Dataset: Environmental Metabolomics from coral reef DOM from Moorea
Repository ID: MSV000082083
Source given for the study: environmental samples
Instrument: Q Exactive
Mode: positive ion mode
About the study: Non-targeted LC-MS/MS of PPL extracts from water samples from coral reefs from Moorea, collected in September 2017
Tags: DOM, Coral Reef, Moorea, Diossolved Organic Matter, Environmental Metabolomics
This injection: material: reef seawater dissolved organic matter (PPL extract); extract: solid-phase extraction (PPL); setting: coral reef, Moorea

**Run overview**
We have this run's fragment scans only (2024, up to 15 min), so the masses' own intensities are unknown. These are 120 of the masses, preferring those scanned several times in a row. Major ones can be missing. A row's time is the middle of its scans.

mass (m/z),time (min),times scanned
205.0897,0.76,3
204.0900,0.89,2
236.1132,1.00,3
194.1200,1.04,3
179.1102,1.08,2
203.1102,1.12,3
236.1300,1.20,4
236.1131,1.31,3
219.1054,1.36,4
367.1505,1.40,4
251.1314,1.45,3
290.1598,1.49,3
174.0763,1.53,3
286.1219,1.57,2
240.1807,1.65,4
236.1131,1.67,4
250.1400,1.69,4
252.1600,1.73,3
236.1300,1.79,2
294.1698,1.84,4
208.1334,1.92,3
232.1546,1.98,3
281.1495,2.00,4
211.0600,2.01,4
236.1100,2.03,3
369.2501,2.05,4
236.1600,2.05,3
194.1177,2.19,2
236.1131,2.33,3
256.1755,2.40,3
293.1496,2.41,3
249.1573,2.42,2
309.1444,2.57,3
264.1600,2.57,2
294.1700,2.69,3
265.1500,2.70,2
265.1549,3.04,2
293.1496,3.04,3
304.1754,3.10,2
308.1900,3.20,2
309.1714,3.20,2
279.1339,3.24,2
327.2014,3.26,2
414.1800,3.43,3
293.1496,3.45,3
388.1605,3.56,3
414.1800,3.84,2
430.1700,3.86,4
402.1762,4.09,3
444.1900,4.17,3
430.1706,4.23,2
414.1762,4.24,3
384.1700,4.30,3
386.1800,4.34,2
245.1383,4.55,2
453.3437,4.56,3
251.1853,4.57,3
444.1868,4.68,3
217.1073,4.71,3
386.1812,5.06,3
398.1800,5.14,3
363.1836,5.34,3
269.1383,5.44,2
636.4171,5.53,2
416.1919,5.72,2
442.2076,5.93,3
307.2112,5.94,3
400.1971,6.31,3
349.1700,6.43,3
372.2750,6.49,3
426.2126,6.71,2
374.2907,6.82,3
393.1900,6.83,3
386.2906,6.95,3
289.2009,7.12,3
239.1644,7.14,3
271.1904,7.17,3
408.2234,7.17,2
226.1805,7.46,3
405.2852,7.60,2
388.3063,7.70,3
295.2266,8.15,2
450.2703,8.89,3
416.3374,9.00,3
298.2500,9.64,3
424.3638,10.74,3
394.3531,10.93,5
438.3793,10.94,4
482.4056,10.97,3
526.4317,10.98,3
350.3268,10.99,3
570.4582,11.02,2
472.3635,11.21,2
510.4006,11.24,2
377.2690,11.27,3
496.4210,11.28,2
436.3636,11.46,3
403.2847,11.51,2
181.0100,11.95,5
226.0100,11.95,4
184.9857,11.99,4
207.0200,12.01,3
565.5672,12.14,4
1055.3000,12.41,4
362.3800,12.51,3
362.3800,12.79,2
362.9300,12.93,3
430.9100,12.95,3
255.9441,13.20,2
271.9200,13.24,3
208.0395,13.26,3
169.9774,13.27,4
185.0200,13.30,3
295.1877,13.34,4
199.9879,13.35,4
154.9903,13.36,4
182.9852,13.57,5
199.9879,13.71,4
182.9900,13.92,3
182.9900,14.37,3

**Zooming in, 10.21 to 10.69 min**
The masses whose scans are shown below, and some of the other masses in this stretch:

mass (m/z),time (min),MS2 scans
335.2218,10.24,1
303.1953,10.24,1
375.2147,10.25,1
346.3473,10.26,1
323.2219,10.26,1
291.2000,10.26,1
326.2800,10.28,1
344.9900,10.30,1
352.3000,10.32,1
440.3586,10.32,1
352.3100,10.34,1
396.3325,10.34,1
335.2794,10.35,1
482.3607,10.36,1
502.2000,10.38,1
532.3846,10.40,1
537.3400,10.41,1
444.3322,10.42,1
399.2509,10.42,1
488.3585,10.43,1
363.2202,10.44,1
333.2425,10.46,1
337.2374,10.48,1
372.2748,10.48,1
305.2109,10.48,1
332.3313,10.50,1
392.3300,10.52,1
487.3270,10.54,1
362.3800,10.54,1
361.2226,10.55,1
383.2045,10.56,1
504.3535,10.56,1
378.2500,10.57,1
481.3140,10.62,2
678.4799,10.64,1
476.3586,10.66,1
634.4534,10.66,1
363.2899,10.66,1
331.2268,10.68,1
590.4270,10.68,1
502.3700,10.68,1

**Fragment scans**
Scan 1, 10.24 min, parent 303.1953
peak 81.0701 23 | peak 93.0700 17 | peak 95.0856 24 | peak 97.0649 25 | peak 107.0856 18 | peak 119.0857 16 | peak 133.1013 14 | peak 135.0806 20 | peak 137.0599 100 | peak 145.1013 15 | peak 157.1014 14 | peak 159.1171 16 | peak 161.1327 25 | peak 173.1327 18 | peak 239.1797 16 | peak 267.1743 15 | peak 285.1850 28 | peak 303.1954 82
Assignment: Composition C19H27O3+; not identified further. Likely class: Steroids and steroid derivatives.
Annotated peaks: 81.0701 = C6H9+ | 93.0700 = C7H9+ | 95.0856 = C7H11+ | 97.0649 = C6H9O+ | 107.0856 = C8H11+ | 119.0857 = C9H11+ | 133.1013 = C10H13+ | 135.0806 = C9H11O+ | 137.0599 = C8H9O2+ | 145.1013 = C11H13+ | 157.1014 = C12H13+ | 159.1171 = C12H15+ | 161.1327 = C12H17+ | 173.1327 = C13H17+ | 239.1797 = C18H23+ (loss of CH2O2 + H2O) | 267.1743 = C19H23O+ (loss of 2 H2O) | 285.1850 = C19H25O2+ (loss of H2O) | 303.1954 = C19H27O3+ (precursor)

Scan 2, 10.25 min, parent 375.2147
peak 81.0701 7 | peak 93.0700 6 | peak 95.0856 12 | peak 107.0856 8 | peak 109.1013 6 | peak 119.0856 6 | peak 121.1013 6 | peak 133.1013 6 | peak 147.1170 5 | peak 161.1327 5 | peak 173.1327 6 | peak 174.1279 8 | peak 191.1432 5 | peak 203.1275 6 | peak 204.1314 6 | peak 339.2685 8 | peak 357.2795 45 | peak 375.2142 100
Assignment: Tentative composition C20H32NaO5+. This scan alone may not settle the call.
Annotated peaks: 81.0701 = C6H9+ | 93.0700 = C7H9+ | 95.0856 = C7H11+ | 107.0856 = C8H11+ | 109.1013 = C8H13+ | 119.0856 = C9H11+ | 121.1013 = C9H13+ | 133.1013 = C10H13+ | 147.1170 = C11H15+ | 161.1327 = C12H17+ | 173.1327 = C13H17+ | 191.1432 = C13H19O+ | 203.1275 = C10H19O4+ | 375.2142 = C20H32NaO5+ (precursor)

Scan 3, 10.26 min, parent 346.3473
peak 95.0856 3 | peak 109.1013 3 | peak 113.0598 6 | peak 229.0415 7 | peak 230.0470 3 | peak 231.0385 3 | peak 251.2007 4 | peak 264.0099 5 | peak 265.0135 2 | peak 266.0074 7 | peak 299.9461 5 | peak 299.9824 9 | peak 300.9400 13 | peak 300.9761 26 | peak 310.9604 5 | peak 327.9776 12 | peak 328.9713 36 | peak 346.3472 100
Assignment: By mass alone: 113.0598 C6H9O2+, 109.1013 C8H13+, 95.0856 C7H11+. No formula scored well. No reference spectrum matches.

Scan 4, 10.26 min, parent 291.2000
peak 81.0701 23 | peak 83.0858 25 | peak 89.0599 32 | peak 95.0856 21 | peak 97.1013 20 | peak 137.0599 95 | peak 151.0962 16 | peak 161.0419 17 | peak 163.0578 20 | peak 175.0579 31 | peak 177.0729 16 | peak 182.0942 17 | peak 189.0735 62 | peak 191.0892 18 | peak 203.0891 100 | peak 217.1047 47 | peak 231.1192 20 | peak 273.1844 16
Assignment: By mass alone: 97.1013 C7H13+, 89.0599 C4H9O2+, 83.0858 C6H11+, 81.0701 C6H9+. No formula scored well. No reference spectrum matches.

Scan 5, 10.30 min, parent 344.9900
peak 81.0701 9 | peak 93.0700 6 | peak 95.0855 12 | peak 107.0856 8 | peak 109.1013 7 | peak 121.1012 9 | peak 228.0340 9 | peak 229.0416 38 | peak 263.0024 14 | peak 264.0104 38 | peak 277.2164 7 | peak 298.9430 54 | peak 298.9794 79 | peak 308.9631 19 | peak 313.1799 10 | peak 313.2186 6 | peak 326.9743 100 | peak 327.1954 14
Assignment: By mass alone: 121.1012 C9H13+, 109.1013 C8H13+, 107.0856 C8H11+, 95.0855 C7H11+, 93.0700 C7H9+, 81.0701 C6H9+. No formula scored well. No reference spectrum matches.

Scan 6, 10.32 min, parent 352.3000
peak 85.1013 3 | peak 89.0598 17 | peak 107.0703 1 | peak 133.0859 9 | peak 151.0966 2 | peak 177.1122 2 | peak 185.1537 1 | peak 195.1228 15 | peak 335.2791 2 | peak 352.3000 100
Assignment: Tentative composition C25H38N+. May be an in-source fragment.

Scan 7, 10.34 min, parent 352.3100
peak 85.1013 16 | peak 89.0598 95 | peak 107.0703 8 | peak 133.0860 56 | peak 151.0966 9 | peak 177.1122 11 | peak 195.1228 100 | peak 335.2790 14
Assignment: By mass alone: 151.0966 C6H15O4+, 133.0860 C6H13O3+, 107.0703 C4H11O3+, 89.0598 C4H9O2+, 85.1013 C6H13+. No formula scored well. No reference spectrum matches.

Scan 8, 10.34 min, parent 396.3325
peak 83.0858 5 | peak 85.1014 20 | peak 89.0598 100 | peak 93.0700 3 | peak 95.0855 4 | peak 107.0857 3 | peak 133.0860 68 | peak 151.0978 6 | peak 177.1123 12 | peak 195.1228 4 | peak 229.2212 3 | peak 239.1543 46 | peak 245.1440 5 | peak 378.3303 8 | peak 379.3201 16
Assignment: Likely formula C20H42O6 ([M+NH4]+, ion C20H46NO6+).
Chance of each structure for C20H42O6 [M+NH4]+: 2-[2-[2-[2-(2-decoxyethoxy)ethoxy]ethoxy]ethoxy]ethanol, CCCCCCCCCCOCCOCCOCCOCCOCCO (0.52) | CCCCC(C)CCCCOCCOCCOCCOCCOCCO (0.06) | CCCCCCC(C)CCOCCOCCOCCOCCOCCO (0.05) | CC(C)CCCCCCCOCCOCCOCCOCCOCCO (0.04) | CCCCCC(C)CCCOCCOCCOCCOCCOCCO (0.04) | none of these (0.29)
Annotated peaks: 83.0858 = C6H11+ | 85.1014 = C6H13+ | 89.0598 = C4H9O2+ | 133.0860 = C6H13O3+ | 177.1123 = C8H17O4+ | 195.1228 = C8H19O5+

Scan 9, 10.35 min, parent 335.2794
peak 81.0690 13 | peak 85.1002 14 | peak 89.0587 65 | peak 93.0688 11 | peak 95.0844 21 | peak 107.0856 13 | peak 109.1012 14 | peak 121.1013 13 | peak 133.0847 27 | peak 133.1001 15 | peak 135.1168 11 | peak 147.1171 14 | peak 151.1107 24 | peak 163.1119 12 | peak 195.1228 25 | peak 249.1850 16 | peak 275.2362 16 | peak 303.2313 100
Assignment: Composition C18H39O5+; not identified further. This scan alone may not settle the call.

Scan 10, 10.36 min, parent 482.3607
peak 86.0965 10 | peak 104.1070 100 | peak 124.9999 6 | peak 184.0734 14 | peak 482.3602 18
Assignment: Probably LPC O-16:0, C24H52NO6P, as [M+H]+.
Annotated peaks: 86.0965 = C5H12N+ | 104.1070 = C5H14NO+ | 124.9999 = C2H6O4P+ | 184.0734 = C5H15NO4P+ | 482.3602 = C24H53NO6P+ (precursor)

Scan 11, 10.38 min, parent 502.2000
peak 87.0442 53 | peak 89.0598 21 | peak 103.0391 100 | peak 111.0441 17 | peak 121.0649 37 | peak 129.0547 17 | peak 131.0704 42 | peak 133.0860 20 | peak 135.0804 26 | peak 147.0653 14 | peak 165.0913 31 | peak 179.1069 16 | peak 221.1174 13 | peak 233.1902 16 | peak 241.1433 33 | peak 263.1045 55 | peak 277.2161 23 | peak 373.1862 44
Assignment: By mass alone: 165.0913 C10H13O2+, 147.0653 C6H11O4+, 135.0804 C9H11O+, 133.0860 C6H13O3+, 131.0704 C6H11O3+, 129.0547 C6H9O3+, 121.0649 C8H9O+, 111.0441 C6H7O2+, 103.0391 C4H7O3+, 89.0598 C4H9O2+, 87.0442 C4H7O2+. No formula scored well. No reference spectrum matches.

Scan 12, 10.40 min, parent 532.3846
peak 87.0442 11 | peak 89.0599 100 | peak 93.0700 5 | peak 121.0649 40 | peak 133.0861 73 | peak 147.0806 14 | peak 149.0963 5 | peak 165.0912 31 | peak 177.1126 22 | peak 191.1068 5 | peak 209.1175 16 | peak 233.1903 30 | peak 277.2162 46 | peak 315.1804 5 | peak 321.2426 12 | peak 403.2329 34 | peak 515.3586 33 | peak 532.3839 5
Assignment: Likely CC(C)(C)CC(C)(C)c1ccc(OCCOCCOCCOCCOCCOCCOCCO)cc1 (C28H50O8, [M+NH4]+).
Chance of each structure for C28H50O8 [M+NH4]+: CC(C)(C)CC(C)(C)c1ccc(OCCOCCOCCOCCOCCOCCOCCO)cc1 (0.78) | none of these (0.22)
Annotated peaks: 87.0442 = C4H7O2+ | 93.0700 = C7H9+ | 121.0649 = C8H9O+ | 147.0806 = C10H11O+ | 149.0963 = C10H13O+ | 165.0912 = C10H13O2+ | 191.1068 = C12H15O2+ | 209.1175 = C12H17O3+ | 233.1903 = C16H25O+ (piece *CCOc1ccc(C(C)(C)CC(C)(C)C)cc1) | 277.2162 = C18H29O2+ (piece *CCOCCOc1ccc(C(C)(C)CC(C)(C)C)cc1) | 315.1804 = C16H27O6+ | 403.2329 = C20H35O8+ (piece *c1ccc(OCCOCCOCCOCCOCCOCCOCCO)cc1) | 515.3586 = C28H51O8+ (loss of NH3) | 532.3839 = C28H54NO8+ (precursor)

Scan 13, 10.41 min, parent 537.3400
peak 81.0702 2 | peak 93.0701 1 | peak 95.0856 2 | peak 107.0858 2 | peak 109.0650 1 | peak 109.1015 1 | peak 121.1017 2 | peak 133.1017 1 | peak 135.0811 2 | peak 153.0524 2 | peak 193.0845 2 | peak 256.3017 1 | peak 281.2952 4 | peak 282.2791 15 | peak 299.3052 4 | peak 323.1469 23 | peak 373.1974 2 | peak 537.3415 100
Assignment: Appears at about the same time as scan 12, and together they fit one molecule, C28H50O8, as [M+NH4]+ there and [M+Na]+ here. [M+Na]+ of C28H50O8; best candidate, uncertain: CC(C)(C)CC(C)(C)c1ccc(OCCOCCOCCOCCOCCOCCOCCO)cc1. This ion alone may not settle the call.
Annotated peaks: 81.0702 = C6H9+ | 93.0701 = C7H9+ | 95.0856 = C7H11+ | 107.0858 = C8H11+ | 109.0650 = C7H9O+ | 109.1015 = C8H13+ | 121.1017 = C9H13+ | 133.1017 = C10H13+ | 135.0811 = C9H11O+ | 153.0524 = C6H10NaO3+ | 193.0845 = C9H14NaO3+ | 323.1469 = C15H24NaO6+ | 537.3415 = C28H50NaO8+ (precursor)

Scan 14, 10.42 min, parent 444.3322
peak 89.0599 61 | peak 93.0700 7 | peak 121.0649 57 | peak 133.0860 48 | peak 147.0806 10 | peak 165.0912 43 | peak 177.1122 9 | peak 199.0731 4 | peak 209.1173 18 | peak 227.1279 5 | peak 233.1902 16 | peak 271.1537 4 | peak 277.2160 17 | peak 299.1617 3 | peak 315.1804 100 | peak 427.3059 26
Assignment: Likely CC(C)(C)CC(C)(C)c1ccc(OCCOCCOCCOCCOCCO)cc1 (C24H42O6, [M+NH4]+).
Chance of each structure for C24H42O6 [M+NH4]+: CC(C)(C)CC(C)(C)c1ccc(OCCOCCOCCOCCOCCO)cc1 (0.76) | none of these (0.24)
Annotated peaks: 93.0700 = C7H9+ | 121.0649 = C8H9O+ | 147.0806 = C10H11O+ | 165.0912 = C10H13O2+ | 209.1173 = C12H17O3+ | 227.1279 = C12H19O4+ | 233.1902 = C16H25O+ (piece *CCOc1ccc(C(C)(C)CC(C)(C)C)cc1) | 315.1804 = C16H27O6+ (piece *c1ccc(OCCOCCOCCOCCOCCO)cc1) | 427.3059 = C24H43O6+ (loss of NH3)

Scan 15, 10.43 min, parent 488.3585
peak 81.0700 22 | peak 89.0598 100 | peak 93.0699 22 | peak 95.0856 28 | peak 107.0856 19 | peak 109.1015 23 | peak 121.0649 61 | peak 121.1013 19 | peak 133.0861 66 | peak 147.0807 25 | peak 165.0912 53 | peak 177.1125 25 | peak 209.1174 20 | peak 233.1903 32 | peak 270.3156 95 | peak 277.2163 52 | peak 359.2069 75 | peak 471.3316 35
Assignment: Composition C26H50NO7+; not identified further.
Annotated peaks: 81.0700 = C6H9+ | 93.0699 = C7H9+ | 95.0856 = C7H11+ | 107.0856 = C8H11+ | 109.1015 = C8H13+ | 121.0649 = C8H9O+ | 121.1013 = C9H13+ | 147.0807 = C10H11O+ | 165.0912 = C10H13O2+ | 209.1174 = C12H17O3+ | 233.1903 = C16H25O+ | 270.3156 = C18H40N+ | 359.2069 = C18H31O7+ | 471.3316 = C26H47O7+ (loss of NH3)

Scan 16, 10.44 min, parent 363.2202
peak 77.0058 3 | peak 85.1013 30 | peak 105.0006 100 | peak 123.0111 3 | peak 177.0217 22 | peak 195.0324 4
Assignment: Likely formula C18H34O5S ([M+H]+, ion C18H35O5S+).
Chance of each structure for C18H34O5S [M+H]+: CCCCCCCCCCCCOC(=O)CCS(=O)CCC(=O)O (in silico) (0.12) | none of these (0.88)
Annotated peaks: 85.1013 = C6H13+ | 105.0006 = C3H5O2S+ | 177.0217 = C6H9O4S+

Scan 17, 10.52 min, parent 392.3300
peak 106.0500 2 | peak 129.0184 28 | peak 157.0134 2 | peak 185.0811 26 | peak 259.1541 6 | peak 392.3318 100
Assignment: By mass alone: 157.0134 C6H5O5+, 129.0184 C5H5O4+, 106.0500 C3H8NO3+. No formula scored well. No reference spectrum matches.

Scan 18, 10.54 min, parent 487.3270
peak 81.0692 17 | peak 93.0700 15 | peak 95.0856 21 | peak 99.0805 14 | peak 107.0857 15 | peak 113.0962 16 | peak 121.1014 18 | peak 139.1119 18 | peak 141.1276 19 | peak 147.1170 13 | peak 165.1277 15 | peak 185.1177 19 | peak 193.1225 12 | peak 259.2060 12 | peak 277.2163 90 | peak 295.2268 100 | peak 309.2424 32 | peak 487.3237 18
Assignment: Tentative composition C26H47O8+. This ion alone may not settle the call.
Annotated peaks: 81.0692 = C6H9+ | 93.0700 = C7H9+ | 95.0856 = C7H11+ | 99.0805 = C6H11O+ | 107.0857 = C8H11+ | 113.0962 = C7H13O+ | 121.1014 = C9H13+ | 139.1119 = C9H15O+ | 141.1276 = C9H17O+ | 147.1170 = C11H15+ | 165.1277 = C11H17O+ | 185.1177 = C10H17O3+ | 193.1225 = C12H17O2+ | 259.2060 = C18H27O+ | 277.2163 = C18H29O2+ | 295.2268 = C18H31O3+ | 309.2424 = C19H33O3+ | 487.3237 = C26H47O8+ (precursor)

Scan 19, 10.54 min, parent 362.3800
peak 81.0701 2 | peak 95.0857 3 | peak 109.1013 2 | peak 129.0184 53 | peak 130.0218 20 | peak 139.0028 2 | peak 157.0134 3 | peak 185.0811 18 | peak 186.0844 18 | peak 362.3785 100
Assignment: By mass alone: 157.0134 C6H5O5+, 129.0184 C5H5O4+. No formula scored well. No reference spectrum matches.

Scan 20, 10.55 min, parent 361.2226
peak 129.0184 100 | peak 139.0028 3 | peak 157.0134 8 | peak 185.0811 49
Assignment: Tributyl citrate, C18H32O7, [M+H]+, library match (level 2). SMILES CCCCOC(=O)CC(O)(CC(=O)OCCCC)C(=O)OCCCC A positional isomer or stereoisomer could give the same spectrum.
Annotated peaks: 129.0184 = C5H5O4+ | 157.0134 = C6H5O5+ | 185.0811 = C9H13O4+

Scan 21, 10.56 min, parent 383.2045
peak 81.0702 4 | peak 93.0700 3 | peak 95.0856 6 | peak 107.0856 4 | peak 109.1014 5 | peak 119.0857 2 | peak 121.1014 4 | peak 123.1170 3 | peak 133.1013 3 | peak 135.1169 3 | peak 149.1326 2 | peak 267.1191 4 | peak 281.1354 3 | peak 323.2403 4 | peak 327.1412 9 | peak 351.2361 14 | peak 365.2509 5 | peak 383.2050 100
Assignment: Appears at about the same time as scan 20, and together they fit one molecule, C18H32O7, as [M+H]+ there and [M+Na]+ here. The ion is then C18H32NaO7+.
Annotated peaks: 81.0702 = C6H9+ | 93.0700 = C7H9+ | 95.0856 = C7H11+ | 107.0856 = C8H11+ | 109.1014 = C8H13+ | 119.0857 = C9H11+ | 121.1014 = C9H13+ | 123.1170 = C9H15+ | 133.1013 = C10H13+ | 135.1169 = C10H15+ | 149.1326 = C11H17+ | 281.1354 = C13H22NaO5+ | 327.1412 = C14H24NaO7+ (loss of C4H8) | 383.2050 = C18H32NaO7+ (precursor)

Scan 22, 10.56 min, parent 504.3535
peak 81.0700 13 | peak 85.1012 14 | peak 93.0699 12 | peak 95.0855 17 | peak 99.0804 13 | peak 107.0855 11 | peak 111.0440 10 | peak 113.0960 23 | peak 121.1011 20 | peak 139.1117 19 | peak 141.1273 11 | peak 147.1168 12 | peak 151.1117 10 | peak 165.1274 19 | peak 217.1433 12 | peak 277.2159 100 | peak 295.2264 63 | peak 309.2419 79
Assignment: Likely formula C26H46O8 ([M+NH4]+, ion C26H50NO8+).
Annotated peaks: 81.0700 = C6H9+ | 85.1012 = C6H13+ | 93.0699 = C7H9+ | 95.0855 = C7H11+ | 99.0804 = C6H11O+ | 107.0855 = C8H11+ | 111.0440 = C6H7O2+ | 113.0960 = C7H13O+ | 121.1011 = C9H13+ | 139.1117 = C9H15O+ | 141.1273 = C9H17O+ | 147.1168 = C11H15+ | 151.1117 = C10H15O+ | 165.1274 = C11H17O+ | 217.1433 = C11H21O4+ | 277.2159 = C18H29O2+ | 295.2264 = C18H31O3+ | 309.2419 = C19H33O3+

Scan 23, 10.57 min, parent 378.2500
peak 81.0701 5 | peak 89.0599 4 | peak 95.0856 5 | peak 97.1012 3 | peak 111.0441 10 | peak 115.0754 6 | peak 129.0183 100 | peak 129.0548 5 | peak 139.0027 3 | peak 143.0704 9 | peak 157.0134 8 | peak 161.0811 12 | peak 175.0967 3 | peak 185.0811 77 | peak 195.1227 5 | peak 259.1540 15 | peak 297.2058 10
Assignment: Comes out with scan 20, and the two masses fit one molecule, C18H32O7, as [M+H]+ there and [M+NH4]+ here. [M+NH4]+ of C18H32O7; best candidate, uncertain: Tributyl citrate, CCCCOC(=O)CC(O)(CC(=O)OCCCC)C(=O)OCCCC.
Chance of each structure for C18H32O7 [M+NH4]+: Tributyl citrate, CCCCOC(=O)CC(O)(CC(=O)OCCCC)C(=O)OCCCC (0.60) | tris(2-methylpropyl) 2-hydroxypropane-1,2,3-tricarboxylate, CC(C)COC(=O)CC(O)(CC(=O)OCC(C)C)C(=O)OCC(C)C (0.10) | CCCCOC(=O)CC(O)(CC(=O)OCC(C)C)C(=O)OCC(C)C (0.04) | none of these (0.26)
Annotated peaks: 81.0701 = C6H9+ | 95.0856 = C7H11+ | 111.0441 = C6H7O2+ | 115.0754 = C6H11O2+ | 129.0183 = C5H5O4+ | 129.0548 = C6H9O3+ | 143.0704 = C7H11O3+ | 157.0134 = C6H5O5+ | 161.0811 = C7H13O4+ | 185.0811 = C9H13O4+ | 195.1227 = C8H19O5+ | 259.1540 = C13H23O5+ | 297.2058 = C17H29O4+

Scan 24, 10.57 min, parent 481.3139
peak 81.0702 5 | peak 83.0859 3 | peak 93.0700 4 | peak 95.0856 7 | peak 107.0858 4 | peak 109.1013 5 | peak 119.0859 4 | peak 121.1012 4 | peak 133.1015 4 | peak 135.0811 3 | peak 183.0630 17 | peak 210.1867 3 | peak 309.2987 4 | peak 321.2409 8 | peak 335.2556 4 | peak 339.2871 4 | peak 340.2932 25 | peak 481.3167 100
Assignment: Losses from the precursor: C6H10O4 to 335.2556. By mass alone: 135.0811 C9H11O+, 133.1015 C10H13+, 121.1012 C9H13+, 119.0859 C9H11+, 109.1013 C8H13+, 107.0858 C8H11+, 95.0856 C7H11+, 93.0700 C7H9+, 83.0859 C6H11+, 81.0702 C6H9+. No formula scored well. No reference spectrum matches.

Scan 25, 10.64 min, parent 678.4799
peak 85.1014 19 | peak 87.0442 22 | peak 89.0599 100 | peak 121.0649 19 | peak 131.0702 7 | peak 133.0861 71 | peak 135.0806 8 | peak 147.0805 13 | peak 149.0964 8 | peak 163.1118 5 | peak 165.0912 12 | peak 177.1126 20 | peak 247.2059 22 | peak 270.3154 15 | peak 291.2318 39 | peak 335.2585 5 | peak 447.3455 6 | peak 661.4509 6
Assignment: [M+NH4]+ of C35H64O11; a weak lead is CCCCCCCCCc1ccc(OCCOCCOCCOCCOCCOCCOCCOCCOCCOCCO)cc1 or something close to it.
Chance of each structure for C35H64O11 [M+NH4]+: CCCCCCCCCc1ccc(OCCOCCOCCOCCOCCOCCOCCOCCOCCOCCO)cc1 (0.18) | CCCCCCC(C)(C)c1ccc(OCCOCCOCCOCCOCCOCCOCCOCCOCCOCCO)cc1 (0.14) | CC(C)CC(C)CC(C)c1ccc(OCCOCCOCCOCCOCCOCCOCCOCCOCCOCCO)cc1 (0.06) | none of these (0.62)
Annotated peaks: 85.1014 = C6H13+ | 87.0442 = C4H7O2+ | 89.0599 = C4H9O2+ | 121.0649 = C8H9O+ | 131.0702 = C6H11O3+ | 133.0861 = C6H13O3+ | 135.0806 = C9H11O+ | 147.0805 = C10H11O+ | 149.0964 = C10H13O+ | 163.1118 = C11H15O+ | 165.0912 = C10H13O2+ | 177.1126 = C8H17O4+ | 247.2059 = C17H27O+ | 270.3154 = C18H40N+ | 291.2318 = C19H31O2+ | 335.2585 = C21H35O3+ | 661.4509 = C35H65O11+ (loss of NH3)

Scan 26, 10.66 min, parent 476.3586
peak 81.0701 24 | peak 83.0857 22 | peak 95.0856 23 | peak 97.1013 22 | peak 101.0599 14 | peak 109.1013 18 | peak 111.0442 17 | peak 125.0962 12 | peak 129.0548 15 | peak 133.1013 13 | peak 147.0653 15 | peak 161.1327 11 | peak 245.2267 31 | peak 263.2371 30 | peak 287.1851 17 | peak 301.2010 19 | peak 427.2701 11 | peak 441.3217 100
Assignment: Tentative composition C25H50NO7+.
Annotated peaks: 81.0701 = C6H9+ | 83.0857 = C6H11+ | 95.0856 = C7H11+ | 97.1013 = C7H13+ | 101.0599 = C5H9O2+ | 109.1013 = C8H13+ | 111.0442 = C6H7O2+ | 125.0962 = C8H13O+ | 129.0548 = C6H9O3+ | 133.1013 = C10H13+ | 147.0653 = C6H11O4+ | 161.1327 = C12H17+ | 245.2267 = C18H29+ | 287.1851 = C15H27O5+ | 301.2010 = C16H29O5+ | 441.3217 = C25H45O6+ (loss of H2O + NH3)

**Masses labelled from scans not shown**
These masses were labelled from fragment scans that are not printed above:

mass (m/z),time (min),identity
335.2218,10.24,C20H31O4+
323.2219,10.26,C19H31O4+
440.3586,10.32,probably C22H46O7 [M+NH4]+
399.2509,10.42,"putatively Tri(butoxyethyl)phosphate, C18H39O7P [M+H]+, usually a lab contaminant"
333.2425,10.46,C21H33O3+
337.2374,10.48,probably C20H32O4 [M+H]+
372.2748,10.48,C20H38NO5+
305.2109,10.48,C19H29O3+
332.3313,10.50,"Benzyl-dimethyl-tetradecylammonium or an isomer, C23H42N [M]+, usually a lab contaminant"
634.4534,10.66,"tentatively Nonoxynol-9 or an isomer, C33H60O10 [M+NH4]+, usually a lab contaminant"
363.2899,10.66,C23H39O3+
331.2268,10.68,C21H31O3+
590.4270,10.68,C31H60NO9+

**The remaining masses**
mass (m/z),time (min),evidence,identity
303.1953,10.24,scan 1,C19H27O3+
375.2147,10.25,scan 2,tentatively C20H32NaO5+
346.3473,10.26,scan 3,unknown
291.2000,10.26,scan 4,unknown
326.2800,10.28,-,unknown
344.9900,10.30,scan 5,unknown
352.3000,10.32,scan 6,tentatively C25H38N+
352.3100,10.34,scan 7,unknown
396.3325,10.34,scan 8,probably C20H42O6 [M+NH4]+
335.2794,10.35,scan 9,probably C18H39O5+
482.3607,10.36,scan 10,"likely LPC O-16:0, C24H52NO6P [M+H]+"
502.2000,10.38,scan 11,unknown
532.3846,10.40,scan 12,"likely CC(C)(C)CC(C)(C)c1ccc(OCCOCCOCCOCCOCCOCCOCCO)cc1, C28H50O8 [M+NH4]+, usually a lab contaminant"
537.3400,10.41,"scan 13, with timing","probably [M+Na]+ of the molecule that gives 532.3846 (C28H50O8), usually a lab contaminant"
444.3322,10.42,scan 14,"likely CC(C)(C)CC(C)(C)c1ccc(OCCOCCOCCOCCOCCO)cc1, C24H42O6 [M+NH4]+, usually a lab contaminant"
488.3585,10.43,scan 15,C26H50NO7+
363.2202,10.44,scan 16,probably C18H34O5S [M+H]+
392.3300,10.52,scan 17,unknown
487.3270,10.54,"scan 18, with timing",probably [M+H]+ of the molecule that gives 504.3535 (C26H46O8)
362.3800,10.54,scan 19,unknown
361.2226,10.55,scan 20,"putatively Tributyl citrate, C18H32O7 [M+H]+, usually a lab contaminant"
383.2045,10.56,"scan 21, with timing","probably [M+Na]+ of the molecule that gives 361.2226 (putatively Tributyl citrate), usually a lab contaminant"
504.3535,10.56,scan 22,probably C26H46O8 [M+NH4]+
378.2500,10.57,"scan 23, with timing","probably [M+NH4]+ of the molecule that gives 361.2226 (putatively Tributyl citrate), usually a lab contaminant"
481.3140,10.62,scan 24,unknown
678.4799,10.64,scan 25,"tentatively CCCCCCCCCc1ccc(OCCOCCOCCOCCOCCOCCOCCOCCOCCOCCO)cc1 or an isomer, C35H64O11 [M+NH4]+, usually a lab contaminant"
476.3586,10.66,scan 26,tentatively C25H50NO7+
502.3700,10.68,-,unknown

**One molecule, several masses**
- At 10.40 min, 2 masses probably come from one molecule, likely CC(C)(C)CC(C)(C)c1ccc(OCCOCCOCCOCCOCCOCCOCCO)cc1 (C28H50O8), usually a lab contaminant: 532.3846 [M+NH4]+ and 537.3400 [M+Na]+.
- At 10.55 min, 3 masses probably come from one molecule, putatively Tributyl citrate (C18H32O7), usually a lab contaminant: 361.2226 [M+H]+, 383.2045 [M+Na]+ and 378.2500 [M+NH4]+.
- At 10.56 min, 2 masses probably come from one molecule, C26H46O8: 504.3535 [M+NH4]+ and 487.3270 [M+H]+.